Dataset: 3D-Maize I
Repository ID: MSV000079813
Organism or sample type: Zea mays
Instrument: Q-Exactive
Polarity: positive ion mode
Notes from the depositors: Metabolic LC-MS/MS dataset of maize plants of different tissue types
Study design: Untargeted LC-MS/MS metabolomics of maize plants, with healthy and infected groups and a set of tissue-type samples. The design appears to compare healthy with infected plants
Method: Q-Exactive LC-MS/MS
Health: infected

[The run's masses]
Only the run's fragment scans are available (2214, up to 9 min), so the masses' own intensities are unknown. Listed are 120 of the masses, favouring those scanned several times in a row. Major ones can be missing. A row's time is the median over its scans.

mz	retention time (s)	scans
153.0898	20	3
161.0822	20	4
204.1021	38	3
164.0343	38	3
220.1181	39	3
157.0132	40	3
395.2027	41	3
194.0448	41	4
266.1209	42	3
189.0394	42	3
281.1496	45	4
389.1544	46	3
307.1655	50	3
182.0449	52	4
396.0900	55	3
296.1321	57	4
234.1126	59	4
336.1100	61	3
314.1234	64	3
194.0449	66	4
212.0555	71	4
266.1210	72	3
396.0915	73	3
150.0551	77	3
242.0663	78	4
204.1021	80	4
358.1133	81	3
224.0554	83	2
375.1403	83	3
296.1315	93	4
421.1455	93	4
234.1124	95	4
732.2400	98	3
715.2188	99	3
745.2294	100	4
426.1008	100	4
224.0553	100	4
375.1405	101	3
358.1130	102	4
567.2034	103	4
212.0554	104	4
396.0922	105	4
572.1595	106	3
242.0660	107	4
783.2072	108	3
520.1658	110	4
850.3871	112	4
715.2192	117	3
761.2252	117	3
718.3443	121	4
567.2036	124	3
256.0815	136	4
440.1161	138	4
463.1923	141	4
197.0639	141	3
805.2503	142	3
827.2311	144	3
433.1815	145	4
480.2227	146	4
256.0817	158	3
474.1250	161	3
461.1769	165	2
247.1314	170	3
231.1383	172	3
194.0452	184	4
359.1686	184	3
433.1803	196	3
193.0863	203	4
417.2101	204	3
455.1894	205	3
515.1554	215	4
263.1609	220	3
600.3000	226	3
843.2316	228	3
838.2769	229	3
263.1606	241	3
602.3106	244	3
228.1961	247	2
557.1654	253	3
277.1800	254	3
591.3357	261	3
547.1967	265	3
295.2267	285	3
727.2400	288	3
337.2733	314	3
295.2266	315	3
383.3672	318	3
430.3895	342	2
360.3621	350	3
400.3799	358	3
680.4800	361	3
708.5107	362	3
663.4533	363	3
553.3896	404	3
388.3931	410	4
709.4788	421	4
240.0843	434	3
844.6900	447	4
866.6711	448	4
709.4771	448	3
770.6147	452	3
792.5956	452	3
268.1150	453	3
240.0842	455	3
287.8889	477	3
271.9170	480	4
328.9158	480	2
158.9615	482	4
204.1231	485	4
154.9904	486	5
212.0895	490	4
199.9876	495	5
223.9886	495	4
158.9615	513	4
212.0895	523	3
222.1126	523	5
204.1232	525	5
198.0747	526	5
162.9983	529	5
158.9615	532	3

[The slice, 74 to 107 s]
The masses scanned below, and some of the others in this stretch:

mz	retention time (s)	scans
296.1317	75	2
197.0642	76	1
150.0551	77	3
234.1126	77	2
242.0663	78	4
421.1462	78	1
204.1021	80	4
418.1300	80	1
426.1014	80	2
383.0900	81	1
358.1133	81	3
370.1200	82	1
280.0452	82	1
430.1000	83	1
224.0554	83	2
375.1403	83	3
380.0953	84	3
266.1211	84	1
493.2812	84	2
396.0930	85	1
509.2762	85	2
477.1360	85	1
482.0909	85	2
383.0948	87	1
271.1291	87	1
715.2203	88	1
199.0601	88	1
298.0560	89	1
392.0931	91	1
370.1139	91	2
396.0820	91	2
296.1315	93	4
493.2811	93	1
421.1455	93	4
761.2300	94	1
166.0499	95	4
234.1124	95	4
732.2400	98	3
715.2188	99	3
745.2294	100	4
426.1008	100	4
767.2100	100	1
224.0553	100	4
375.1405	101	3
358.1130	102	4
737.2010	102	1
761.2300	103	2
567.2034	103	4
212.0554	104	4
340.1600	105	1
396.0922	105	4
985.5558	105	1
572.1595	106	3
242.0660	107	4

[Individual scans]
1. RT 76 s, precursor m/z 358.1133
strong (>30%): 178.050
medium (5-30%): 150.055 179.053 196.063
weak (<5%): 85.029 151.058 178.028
[M+H]+ of C15H19NO9; probably HMBOA + O-Hex, COc1ccc2c(c1)OC(OC1OC(CO)C(O)C(O)C1O)C(=O)N2 or a near isomer.
Peak assignments:
m/z 150.055 C8H8NO2+
m/z 178.050 C9H8NO3+

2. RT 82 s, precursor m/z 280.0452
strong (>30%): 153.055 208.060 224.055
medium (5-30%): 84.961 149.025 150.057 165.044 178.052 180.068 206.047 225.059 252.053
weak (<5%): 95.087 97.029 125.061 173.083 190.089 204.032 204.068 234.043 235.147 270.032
Tentative composition C12H10NO7+. Another ion of the same compound would help confirm this.
Peak assignments:
m/z 97.029 C5H5O2+
m/z 149.025 C8H5O3+
m/z 208.060 C10H10NO4+ (C2O3 lost)
m/z 224.055 C10H10NO5+ (C2O2 lost)

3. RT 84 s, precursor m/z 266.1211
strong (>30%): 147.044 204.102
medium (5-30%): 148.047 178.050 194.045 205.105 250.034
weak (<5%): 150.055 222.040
C14H20NO2S+; most likely C14H20NO2S as [M]+. No structure assigned.
Peak assignments:
m/z 147.044 C9H7O2+
m/z 204.102 C12H14NO2+ (C2H6S lost)
Ranked candidates for C14H20NO2S [M]+:
C[S+](C)CCCNC(=O)C=Cc1ccc(O)cc1 (in silico): 24%
something else: 76%

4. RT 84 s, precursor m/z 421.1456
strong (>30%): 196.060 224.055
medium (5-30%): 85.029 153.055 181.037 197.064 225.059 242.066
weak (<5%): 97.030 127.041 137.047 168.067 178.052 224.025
[M+NH4]+ of C16H21NO11; probably COc1ccc2c(c1OC)OC(OC1OC(CO)C(O)C(O)C1O)C(=O)N2O or a near isomer.
Peak assignments:
m/z 85.029 C4H5O2+
m/z 153.055 C8H9O3+
m/z 181.037 C8H7NO4+•
m/z 196.060 C9H10NO4+
m/z 224.055 C10H10NO5+
m/z 242.066 C10H12NO6+

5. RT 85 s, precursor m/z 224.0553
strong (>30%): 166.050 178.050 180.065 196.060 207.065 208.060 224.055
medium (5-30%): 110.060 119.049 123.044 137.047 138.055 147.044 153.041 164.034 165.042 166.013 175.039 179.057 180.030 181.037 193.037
Composition C10H10NO5+; not identified further.
Peak assignments:
m/z 110.060 C6H8NO+
m/z 119.049 C8H7O+
m/z 123.044 C7H7O2+
m/z 137.047 C7H7NO2+•
m/z 138.055 C7H8NO2+ (C3H2O3 lost)
m/z 147.044 C9H7O2+ (CH3NO3 lost)
m/z 164.034 C8H6NO3+ (C2H4O2 lost)
m/z 165.042 C8H7NO3+•
m/z 166.013 C7H4NO4+ (C3H6O lost)
m/z 166.050 C8H8NO3+ (C2H2O2 lost)
m/z 178.050 C9H8NO3+ (CH2O2 lost)
m/z 179.057 C9H9NO3+•
m/z 180.030 C8H6NO4+ (C2H4O lost)
m/z 180.065 C9H10NO3+ (CO2 lost)
m/z 193.037 C9H7NO4+•
m/z 196.060 C9H10NO4+ (CO lost)
m/z 224.055 C10H10NO5+ (precursor)

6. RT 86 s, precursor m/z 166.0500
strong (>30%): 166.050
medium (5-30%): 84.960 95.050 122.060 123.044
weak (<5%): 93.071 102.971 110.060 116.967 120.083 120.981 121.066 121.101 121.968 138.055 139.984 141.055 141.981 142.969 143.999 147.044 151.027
Composition C8H8NO3+; not identified further.
Peak assignments:
m/z 95.050 C6H7O+ (C2HNO2 lost)
m/z 110.060 C6H8NO+ (C2O2 lost)
m/z 122.060 C7H8NO+ (CO2 lost)
m/z 123.044 C7H7O2+ (HNCO lost)
m/z 138.055 C7H8NO2+ (CO lost)
m/z 151.027 C7H5NO3+•
m/z 166.050 C8H8NO3+ (precursor)

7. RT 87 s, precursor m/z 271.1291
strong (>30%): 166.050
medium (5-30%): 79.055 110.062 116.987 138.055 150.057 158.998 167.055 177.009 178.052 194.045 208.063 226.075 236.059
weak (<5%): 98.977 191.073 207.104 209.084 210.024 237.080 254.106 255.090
C12H19N2O5+; most likely C12H18N2O5 as [M+H]+. No structure assigned.
Peak assignments:
m/z 138.055 C7H8NO2+
m/z 166.050 C8H8NO3+
m/z 194.045 C9H8NO4+

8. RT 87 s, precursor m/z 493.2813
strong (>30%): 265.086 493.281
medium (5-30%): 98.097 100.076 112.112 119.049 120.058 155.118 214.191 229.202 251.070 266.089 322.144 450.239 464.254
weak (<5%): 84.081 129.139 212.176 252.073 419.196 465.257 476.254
Tentatively O=C1C2c3cc(ccc3OC2c2ccc(O)cc2)C2CC(O)=NCCCN1CCCCNCCCN2 or a related isomer (C28H36N4O4, [M+H]+).
Peak assignments:
m/z 84.081 C5H10N+
m/z 98.097 C6H12N+
m/z 100.076 C5H10NO+
m/z 112.112 C7H14N+
m/z 119.049 C8H7O+
m/z 120.058 C8H8O+•
m/z 129.139 C7H17N2+
m/z 155.118 C8H15N2O+
m/z 212.176 C11H22N3O+
m/z 214.191 C11H24N3O+
m/z 229.202 C11H25N4O+
m/z 251.070 C16H11O3+
m/z 265.086 C17H13O3+
m/z 322.144 C20H20NO3+
m/z 419.196 C25H27N2O4+ (C3H10N2 lost)
m/z 450.239 C26H32N3O4+ (C2H5N lost)
m/z 464.254 C27H34N3O4+ (CH3N lost)
m/z 476.254 C28H34N3O4+ (NH3 lost)
m/z 493.281 C28H37N4O4+ (precursor)
Ranked candidates for C28H36N4O4 [M+H]+:
O=C1C2c3cc(ccc3OC2c2ccc(O)cc2)C2CC(O)=NCCCN1CCCCNCCCN2: 35%
O=C1CC2NCCCNCCCCN(CCCN1)C(=O)C=Cc1ccc(O)c(c1)Oc1ccc2cc1: 12%
O=C1CC2NCCCNCCCCN(CCCN1)C(=O)C1c3c(cccc32)OC1c1ccc(O)cc1: 11%
O=C1CC2NCCCCNCCCN(CCCN1)C(=O)C1c3cc2ccc3OC1c1ccc(O)cc1: 6%
something else: 36%

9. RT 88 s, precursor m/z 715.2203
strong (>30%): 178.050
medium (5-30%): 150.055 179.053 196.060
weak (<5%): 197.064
Tentative composition C30H39N2O18+.
Peak assignments:
m/z 150.055 C8H8NO2+
m/z 178.050 C9H8NO3+
m/z 196.060 C9H10NO4+

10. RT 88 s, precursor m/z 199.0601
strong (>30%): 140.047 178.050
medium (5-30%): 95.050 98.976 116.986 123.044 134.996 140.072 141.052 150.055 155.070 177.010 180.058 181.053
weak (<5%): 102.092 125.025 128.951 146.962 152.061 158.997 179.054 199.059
[M+H]+ of C9H10O5; best candidate, uncertain: Syringic acid, COc1cc(C(=O)O)cc(OC)c1O.
Peak assignments:
m/z 95.050 C6H7O+
m/z 123.044 C7H7O2+ (C2H4O3 lost)
m/z 140.047 C7H8O3+•
m/z 155.070 C8H11O3+ (CO2 lost)
m/z 199.059 C9H11O5+ (precursor)
Ranked candidates for C9H10O5 [M+H]+:
Syringic acid, COc1cc(C(=O)O)cc(OC)c1O: 58%
3-Hydroxy-4,5-dimethoxybenzoic acid, COc1cc(C(=O)O)cc(O)c1OC: 19%
something else: 23%

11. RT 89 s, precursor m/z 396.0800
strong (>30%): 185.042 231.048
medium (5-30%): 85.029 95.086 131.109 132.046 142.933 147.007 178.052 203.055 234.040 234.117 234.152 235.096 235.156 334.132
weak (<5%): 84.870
Small ions: 95.086 C7H11+, 85.029 C4H5O2+. No confident formula. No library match.

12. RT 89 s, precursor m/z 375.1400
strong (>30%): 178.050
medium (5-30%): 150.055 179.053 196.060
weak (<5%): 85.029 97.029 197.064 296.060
This mass peaks at the same time as that of scan 1, and together they fit one molecule, C15H19NO9, as [M+H]+ there and [M+NH4]+ here. [M+NH4]+ of C15H19NO9; probably HMBOA + O-Hex, COc1ccc2c(c1)OC(OC1OC(CO)C(O)C(O)C1O)C(=O)N2 or a near isomer.
Peak assignments:
m/z 85.029 C4H5O2+
m/z 150.055 C8H8NO2+
m/z 178.050 C9H8NO3+
m/z 196.060 C9H10NO4+

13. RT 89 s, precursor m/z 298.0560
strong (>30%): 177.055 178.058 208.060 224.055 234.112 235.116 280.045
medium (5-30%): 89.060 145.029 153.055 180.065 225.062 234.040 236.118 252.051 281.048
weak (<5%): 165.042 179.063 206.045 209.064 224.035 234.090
C12H12NO8+; most likely C12H11NO8 as [M+H]+. No structure assigned.
Peak assignments:
m/z 145.029 C9H5O2+
m/z 153.055 C8H9O3+
m/z 177.055 C10H9O3+
m/z 206.045 C10H8NO4+ (C2H4O4 lost)
m/z 208.060 C10H10NO4+ (C2H2O4 lost)
m/z 224.055 C10H10NO5+ (C2H2O3 lost)
m/z 234.040 C11H8NO5+ (CH2O2 + H2O lost)
m/z 252.051 C11H10NO6+ (CH2O2 lost)
m/z 280.045 C12H10NO7+ (H2O lost)

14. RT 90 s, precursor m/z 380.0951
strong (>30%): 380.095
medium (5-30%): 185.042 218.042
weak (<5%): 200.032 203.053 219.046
[M+Na]+ of C15H19NO9; probably HMBOA + O-Hex, COc1ccc2c(c1)OC(OC1OC(CO)C(O)C(O)C1O)C(=O)N2 or a near isomer.
Peak assignments:
m/z 185.042 C6H10NaO5+
m/z 200.032 C9H7NNaO3+
m/z 218.042 C9H9NNaO4+
m/z 380.095 C15H19NNaO9+ (precursor)

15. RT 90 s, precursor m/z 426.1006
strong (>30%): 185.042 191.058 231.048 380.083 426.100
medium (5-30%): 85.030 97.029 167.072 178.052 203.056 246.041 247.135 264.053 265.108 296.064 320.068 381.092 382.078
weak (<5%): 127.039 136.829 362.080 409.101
C16H21NNaO11+; most likely C16H21NO11 as [M+Na]+. No structure assigned. Likely class: Organooxygen compounds.
Peak assignments:
m/z 97.029 C5H5O2+
m/z 127.039 C6H7O3+
m/z 185.042 C6H10NaO5+
m/z 191.058 C10H9NO3+•
m/z 203.056 C8H11O6+
m/z 231.048 C7H12NaO7+
m/z 265.108 C14H17O5+
m/z 426.100 C16H21NNaO11+ (precursor)
Ranked candidates for C16H21NO11 [M+Na]+:
COc1ccc2c(c1OC)OC(OC1OC(CO)C(O)C(O)C1O)C(=O)N2O: 46%
COc1ccc2c(c1)OC(O)(C1(O)C(O)OC(CO)C(O)C1O)C(=O)N2OC: 5%
COc1cc2c(cc1OC)N(O)C(=O)C(OC1OC(CO)C(O)C(O)C1O)O2 (in silico): 4%
COc1c(CO)ccc2c1OC(OC1OC(CO)C(O)C(O)C1O)C(=O)N2O: 4%
something else: 41%

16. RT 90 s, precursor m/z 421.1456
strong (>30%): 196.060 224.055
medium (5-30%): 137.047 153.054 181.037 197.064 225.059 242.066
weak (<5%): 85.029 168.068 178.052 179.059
[M+NH4]+ of C16H21NO11; probably COc1ccc2c(c1OC)OC(OC1OC(CO)C(O)C(O)C1O)C(=O)N2O or a near isomer.
Peak assignments:
m/z 85.029 C4H5O2+
m/z 153.054 C8H9O3+
m/z 181.037 C8H7NO4+•
m/z 196.060 C9H10NO4+
m/z 224.055 C10H10NO5+
m/z 242.066 C10H12NO6+

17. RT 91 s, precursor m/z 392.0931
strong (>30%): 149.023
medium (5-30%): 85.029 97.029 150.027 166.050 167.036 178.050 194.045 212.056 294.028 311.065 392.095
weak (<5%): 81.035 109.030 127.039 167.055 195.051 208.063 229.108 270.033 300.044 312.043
Tentative composition C16H19NNaO9+. Another ion of the same compound would help confirm this.
Peak assignments:
m/z 85.029 C4H5O2+
m/z 97.029 C5H5O2+
m/z 127.039 C6H7O3+
m/z 149.023 C8H5O3+
m/z 166.050 C8H8NO3+
m/z 178.050 C9H8NO3+
m/z 194.045 C9H8NO4+
m/z 195.051 C6H11O7+
m/z 212.056 C9H10NO5+
m/z 392.095 C16H19NNaO9+ (precursor)

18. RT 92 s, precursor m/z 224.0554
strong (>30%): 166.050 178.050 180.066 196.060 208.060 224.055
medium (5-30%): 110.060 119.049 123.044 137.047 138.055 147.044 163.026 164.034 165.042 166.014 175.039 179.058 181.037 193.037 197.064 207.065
Composition C10H10NO5+; not identified further. May be an in-source fragment.
Peak assignments:
m/z 110.060 C6H8NO+
m/z 119.049 C8H7O+
m/z 123.044 C7H7O2+
m/z 137.047 C7H7NO2+•
m/z 138.055 C7H8NO2+ (C3H2O3 lost)
m/z 147.044 C9H7O2+ (CH3NO3 lost)
m/z 164.034 C8H6NO3+ (C2H4O2 lost)
m/z 165.042 C8H7NO3+•
m/z 166.014 C7H4NO4+ (C3H6O lost)
m/z 166.050 C8H8NO3+ (C2H2O2 lost)
m/z 178.050 C9H8NO3+ (CH2O2 lost)
m/z 179.058 C9H9NO3+•
m/z 180.066 C9H10NO3+ (CO2 lost)
m/z 193.037 C9H7NO4+•
m/z 196.060 C9H10NO4+ (CO lost)
m/z 224.055 C10H10NO5+ (precursor)

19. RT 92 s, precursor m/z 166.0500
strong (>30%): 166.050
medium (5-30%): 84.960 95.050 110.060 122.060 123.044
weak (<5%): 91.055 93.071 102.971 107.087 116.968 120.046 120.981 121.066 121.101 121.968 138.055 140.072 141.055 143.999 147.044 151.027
Composition C8H8NO3+; not identified further. May be an in-source fragment.
Peak assignments:
m/z 95.050 C6H7O+ (C2HNO2 lost)
m/z 110.060 C6H8NO+ (C2O2 lost)
m/z 122.060 C7H8NO+ (CO2 lost)
m/z 123.044 C7H7O2+ (HNCO lost)
m/z 138.055 C7H8NO2+ (CO lost)
m/z 151.027 C7H5NO3+•
m/z 166.050 C8H8NO3+ (precursor)

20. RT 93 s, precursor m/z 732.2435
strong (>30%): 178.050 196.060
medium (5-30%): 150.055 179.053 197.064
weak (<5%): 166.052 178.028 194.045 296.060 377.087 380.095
Tentative composition C30H42N3O18+. Another ion of the same compound would help confirm this.
Peak assignments:
m/z 150.055 C8H8NO2+
m/z 178.050 C9H8NO3+
m/z 196.060 C9H10NO4+

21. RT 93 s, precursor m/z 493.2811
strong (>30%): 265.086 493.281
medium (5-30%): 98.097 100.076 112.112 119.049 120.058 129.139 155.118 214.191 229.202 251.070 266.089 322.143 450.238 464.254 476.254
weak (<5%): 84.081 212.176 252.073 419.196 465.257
Tentatively O=C1C2c3cc(ccc3OC2c2ccc(O)cc2)C2CC(O)=NCCCN1CCCCNCCCN2 or a related isomer (C28H36N4O4, [M+H]+).
Peak assignments:
m/z 84.081 C5H10N+
m/z 98.097 C6H12N+
m/z 100.076 C5H10NO+
m/z 112.112 C7H14N+
m/z 119.049 C8H7O+
m/z 120.058 C8H8O+•
m/z 129.139 C7H17N2+
m/z 155.118 C8H15N2O+
m/z 212.176 C11H22N3O+
m/z 214.191 C11H24N3O+
m/z 229.202 C11H25N4O+
m/z 251.070 C16H11O3+
m/z 265.086 C17H13O3+
m/z 419.196 C25H27N2O4+ (C3H10N2 lost)
m/z 450.238 C26H32N3O4+ (C2H5N lost)
m/z 464.254 C27H34N3O4+ (CH3N lost)
m/z 476.254 C28H34N3O4+ (NH3 lost)
m/z 493.281 C28H37N4O4+ (precursor)
Ranked candidates for C28H36N4O4 [M+H]+:
O=C1C2c3cc(ccc3OC2c2ccc(O)cc2)C2CC(O)=NCCCN1CCCCNCCCN2: 35%
O=C1CC2NCCCNCCCCN(CCCN1)C(=O)C=Cc1ccc(O)c(c1)Oc1ccc2cc1: 12%
O=C1CC2NCCCNCCCCN(CCCN1)C(=O)C1c3c(cccc32)OC1c1ccc(O)cc1: 11%
O=C1CC2NCCCCNCCCN(CCCN1)C(=O)C1c3cc2ccc3OC1c1ccc(O)cc1: 6%
something else: 36%

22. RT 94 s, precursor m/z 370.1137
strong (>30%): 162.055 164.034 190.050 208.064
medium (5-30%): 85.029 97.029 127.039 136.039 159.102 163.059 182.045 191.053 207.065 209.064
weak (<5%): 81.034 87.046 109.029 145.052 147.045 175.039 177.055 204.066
C16H20NO9+; most likely C16H19NO9 as [M+H]+. No structure assigned. A better scan would help confirm this.
Peak assignments:
m/z 85.029 C4H5O2+
m/z 97.029 C5H5O2+
m/z 127.039 C6H7O3+
m/z 136.039 C7H6NO2+
m/z 159.102 C8H15O3+
m/z 162.055 C9H8NO2+
m/z 164.034 C8H6NO3+
m/z 182.045 C8H8NO4+
m/z 190.050 C10H8NO3+
m/z 207.065 C11H11O4+
Ranked candidates for C16H19NO9 [M+H]+:
7-hydroxy-2-oxindole-3-acetic acid beta-glucoside, O=C(O)CC1C(=O)Nc2c(OC3OC(CO)C(O)C(O)C3O)cccc21: 13%
something else: 87%

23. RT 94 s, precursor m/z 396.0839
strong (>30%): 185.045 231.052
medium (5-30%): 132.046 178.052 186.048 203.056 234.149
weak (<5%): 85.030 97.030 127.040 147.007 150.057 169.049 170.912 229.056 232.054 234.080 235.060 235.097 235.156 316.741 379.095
No confident formula. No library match.

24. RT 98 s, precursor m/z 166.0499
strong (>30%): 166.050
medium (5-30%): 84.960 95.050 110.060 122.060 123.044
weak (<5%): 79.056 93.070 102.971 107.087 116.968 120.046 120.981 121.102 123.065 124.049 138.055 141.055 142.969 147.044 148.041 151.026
C8H8NO3+; most likely C8H7NO3 as [M+H]+. No structure assigned. A better scan would help confirm this.
Peak assignments:
m/z 95.050 C6H7O+ (C2HNO2 lost)
m/z 110.060 C6H8NO+ (C2O2 lost)
m/z 122.060 C7H8NO+ (CO2 lost)
m/z 123.044 C7H7O2+ (HNCO lost)
m/z 138.055 C7H8NO2+ (CO lost)
m/z 151.026 C7H5NO3+•
m/z 166.050 C8H8NO3+ (precursor)
Ranked candidates for C8H7NO3 [M+H]+:
Coixol, COc1ccc2nc(O)oc2c1: 26%
5-methoxy-3H-1,3-benzoxazol-2-one, COc1ccc2oc(=O)[nH]c2c1: 5%
something else: 69%

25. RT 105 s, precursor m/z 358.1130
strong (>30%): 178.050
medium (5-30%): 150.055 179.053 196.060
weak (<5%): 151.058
[M+H]+ of C15H19NO9; probably HMBOA + O-Hex, COc1ccc2c(c1)OC(OC1OC(CO)C(O)C(O)C1O)C(=O)N2 or a near isomer.
Peak assignments:
m/z 150.055 C8H8NO2+
m/z 178.050 C9H8NO3+
m/z 196.060 C9H10NO4+

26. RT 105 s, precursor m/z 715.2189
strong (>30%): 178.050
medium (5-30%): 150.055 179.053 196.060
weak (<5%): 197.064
Comes out with scan 25, and the two masses fit one molecule, C15H19NO9, as [M+H]+ there and [2M+H]+ here. That would make the ion C30H39N2O18+.
Peak assignments:
m/z 150.055 C8H8NO2+
m/z 178.050 C9H8NO3+
m/z 196.060 C9H10NO4+

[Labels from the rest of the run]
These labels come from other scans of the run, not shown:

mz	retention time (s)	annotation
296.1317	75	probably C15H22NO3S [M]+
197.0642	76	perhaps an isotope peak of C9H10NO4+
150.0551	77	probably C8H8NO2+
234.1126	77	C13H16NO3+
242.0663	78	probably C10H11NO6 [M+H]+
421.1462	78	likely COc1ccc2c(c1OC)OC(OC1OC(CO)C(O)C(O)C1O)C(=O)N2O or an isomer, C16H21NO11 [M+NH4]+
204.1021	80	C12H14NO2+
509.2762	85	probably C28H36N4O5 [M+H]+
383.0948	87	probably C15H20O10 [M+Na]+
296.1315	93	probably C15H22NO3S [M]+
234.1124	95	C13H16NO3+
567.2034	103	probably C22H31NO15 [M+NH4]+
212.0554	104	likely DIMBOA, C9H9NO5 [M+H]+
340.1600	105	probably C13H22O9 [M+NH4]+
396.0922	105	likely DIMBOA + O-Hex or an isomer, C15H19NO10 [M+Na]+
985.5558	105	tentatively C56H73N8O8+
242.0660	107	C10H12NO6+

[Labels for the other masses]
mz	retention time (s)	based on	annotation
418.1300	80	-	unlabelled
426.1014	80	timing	probably [M+Na]+ of the molecule that gives 421.1462 (C16H21NO11)
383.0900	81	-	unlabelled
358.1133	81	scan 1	likely HMBOA + O-Hex or an isomer, C15H19NO9 [M+H]+
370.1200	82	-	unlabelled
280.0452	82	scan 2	tentatively C12H10NO7+
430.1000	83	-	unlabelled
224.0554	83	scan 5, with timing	probably [M+H-H2O]+ of the molecule that gives 242.0663 (C10H11NO6)
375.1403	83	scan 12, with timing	probably [M+NH4]+ of the molecule that gives 358.1133 (likely HMBOA + O-Hex or an isomer)
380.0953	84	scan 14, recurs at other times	likely HMBOA + O-Hex or an isomer, C15H19NO9 [M+Na]+ (perhaps background, or a peak's tail)
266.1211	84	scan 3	probably C14H20NO2S [M]+
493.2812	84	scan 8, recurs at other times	tentatively O=C1C2c3cc(ccc3OC2c2ccc(O)cc2)C2CC(O)=NCCCN1CCCCNCCCN2 or an isomer, C28H36N4O4 [M+H]+ (perhaps background, or a peak's tail)
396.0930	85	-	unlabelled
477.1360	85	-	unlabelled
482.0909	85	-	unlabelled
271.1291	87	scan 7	probably C12H18N2O5 [M+H]+
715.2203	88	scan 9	tentatively C30H39N2O18+
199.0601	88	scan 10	tentatively Syringic acid, C9H10O5 [M+H]+
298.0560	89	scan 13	probably C12H11NO8 [M+H]+
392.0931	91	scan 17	tentatively C16H19NNaO9+
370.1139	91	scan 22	probably C16H19NO9 [M+H]+
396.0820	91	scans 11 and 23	unlabelled
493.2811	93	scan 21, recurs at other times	tentatively O=C1C2c3cc(ccc3OC2c2ccc(O)cc2)C2CC(O)=NCCCN1CCCCNCCCN2 or an isomer, C28H36N4O4 [M+H]+ (perhaps background, or a peak's tail)
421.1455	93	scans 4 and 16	likely COc1ccc2c(c1OC)OC(OC1OC(CO)C(O)C(O)C1O)C(=O)N2O or an isomer, C16H21NO11 [M+NH4]+
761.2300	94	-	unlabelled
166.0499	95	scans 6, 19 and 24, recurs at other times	probably C8H7NO3 [M+H]+ (perhaps background, or a peak's tail)
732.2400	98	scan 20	tentatively C30H42N3O18+
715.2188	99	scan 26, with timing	probably [2M+H]+ of the molecule that gives 358.1130 (likely HMBOA + O-Hex or an isomer)
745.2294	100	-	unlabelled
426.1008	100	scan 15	probably C16H21NO11 [M+Na]+
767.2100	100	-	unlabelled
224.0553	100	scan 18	C10H10NO5+
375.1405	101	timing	probably [M+NH4]+ of the molecule that gives 358.1130 (likely HMBOA + O-Hex or an isomer)
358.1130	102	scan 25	likely HMBOA + O-Hex or an isomer, C15H19NO9 [M+H]+
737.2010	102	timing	probably [2M+Na]+ of the molecule that gives 358.1130 (likely HMBOA + O-Hex or an isomer)
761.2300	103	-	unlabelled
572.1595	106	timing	probably [M+Na]+ of the molecule that gives 567.2034 (C22H31NO15)

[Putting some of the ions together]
- At 78 s, 2 masses probably come from one molecule, C10H11NO6: 242.0663 [M+H]+ and 224.0554 [M+H-H2O]+.
- At 78 s, 2 masses probably come from one molecule, likely COc1ccc2c(c1OC)OC(OC1OC(CO)C(O)C(O)C1O)C(=O)N2O or an isomer (C16H21NO11): 421.1462 [M+NH4]+ and 426.1014 [M+Na]+.
- At 81 s, 2 masses probably come from one molecule, likely HMBOA + O-Hex or an isomer (C15H19NO9): 358.1133 [M+H]+ and 375.1403 [M+NH4]+.
- At 102 s, 4 masses probably come from one molecule, likely HMBOA + O-Hex or an isomer (C15H19NO9): 358.1130 [M+H]+, 375.1405 [M+NH4]+, 715.2188 [2M+H]+ and 737.2010 [2M+Na]+.
- At 103 s, 2 masses probably come from one molecule, C22H31NO15: 567.2034 [M+NH4]+ and 572.1595 [M+Na]+.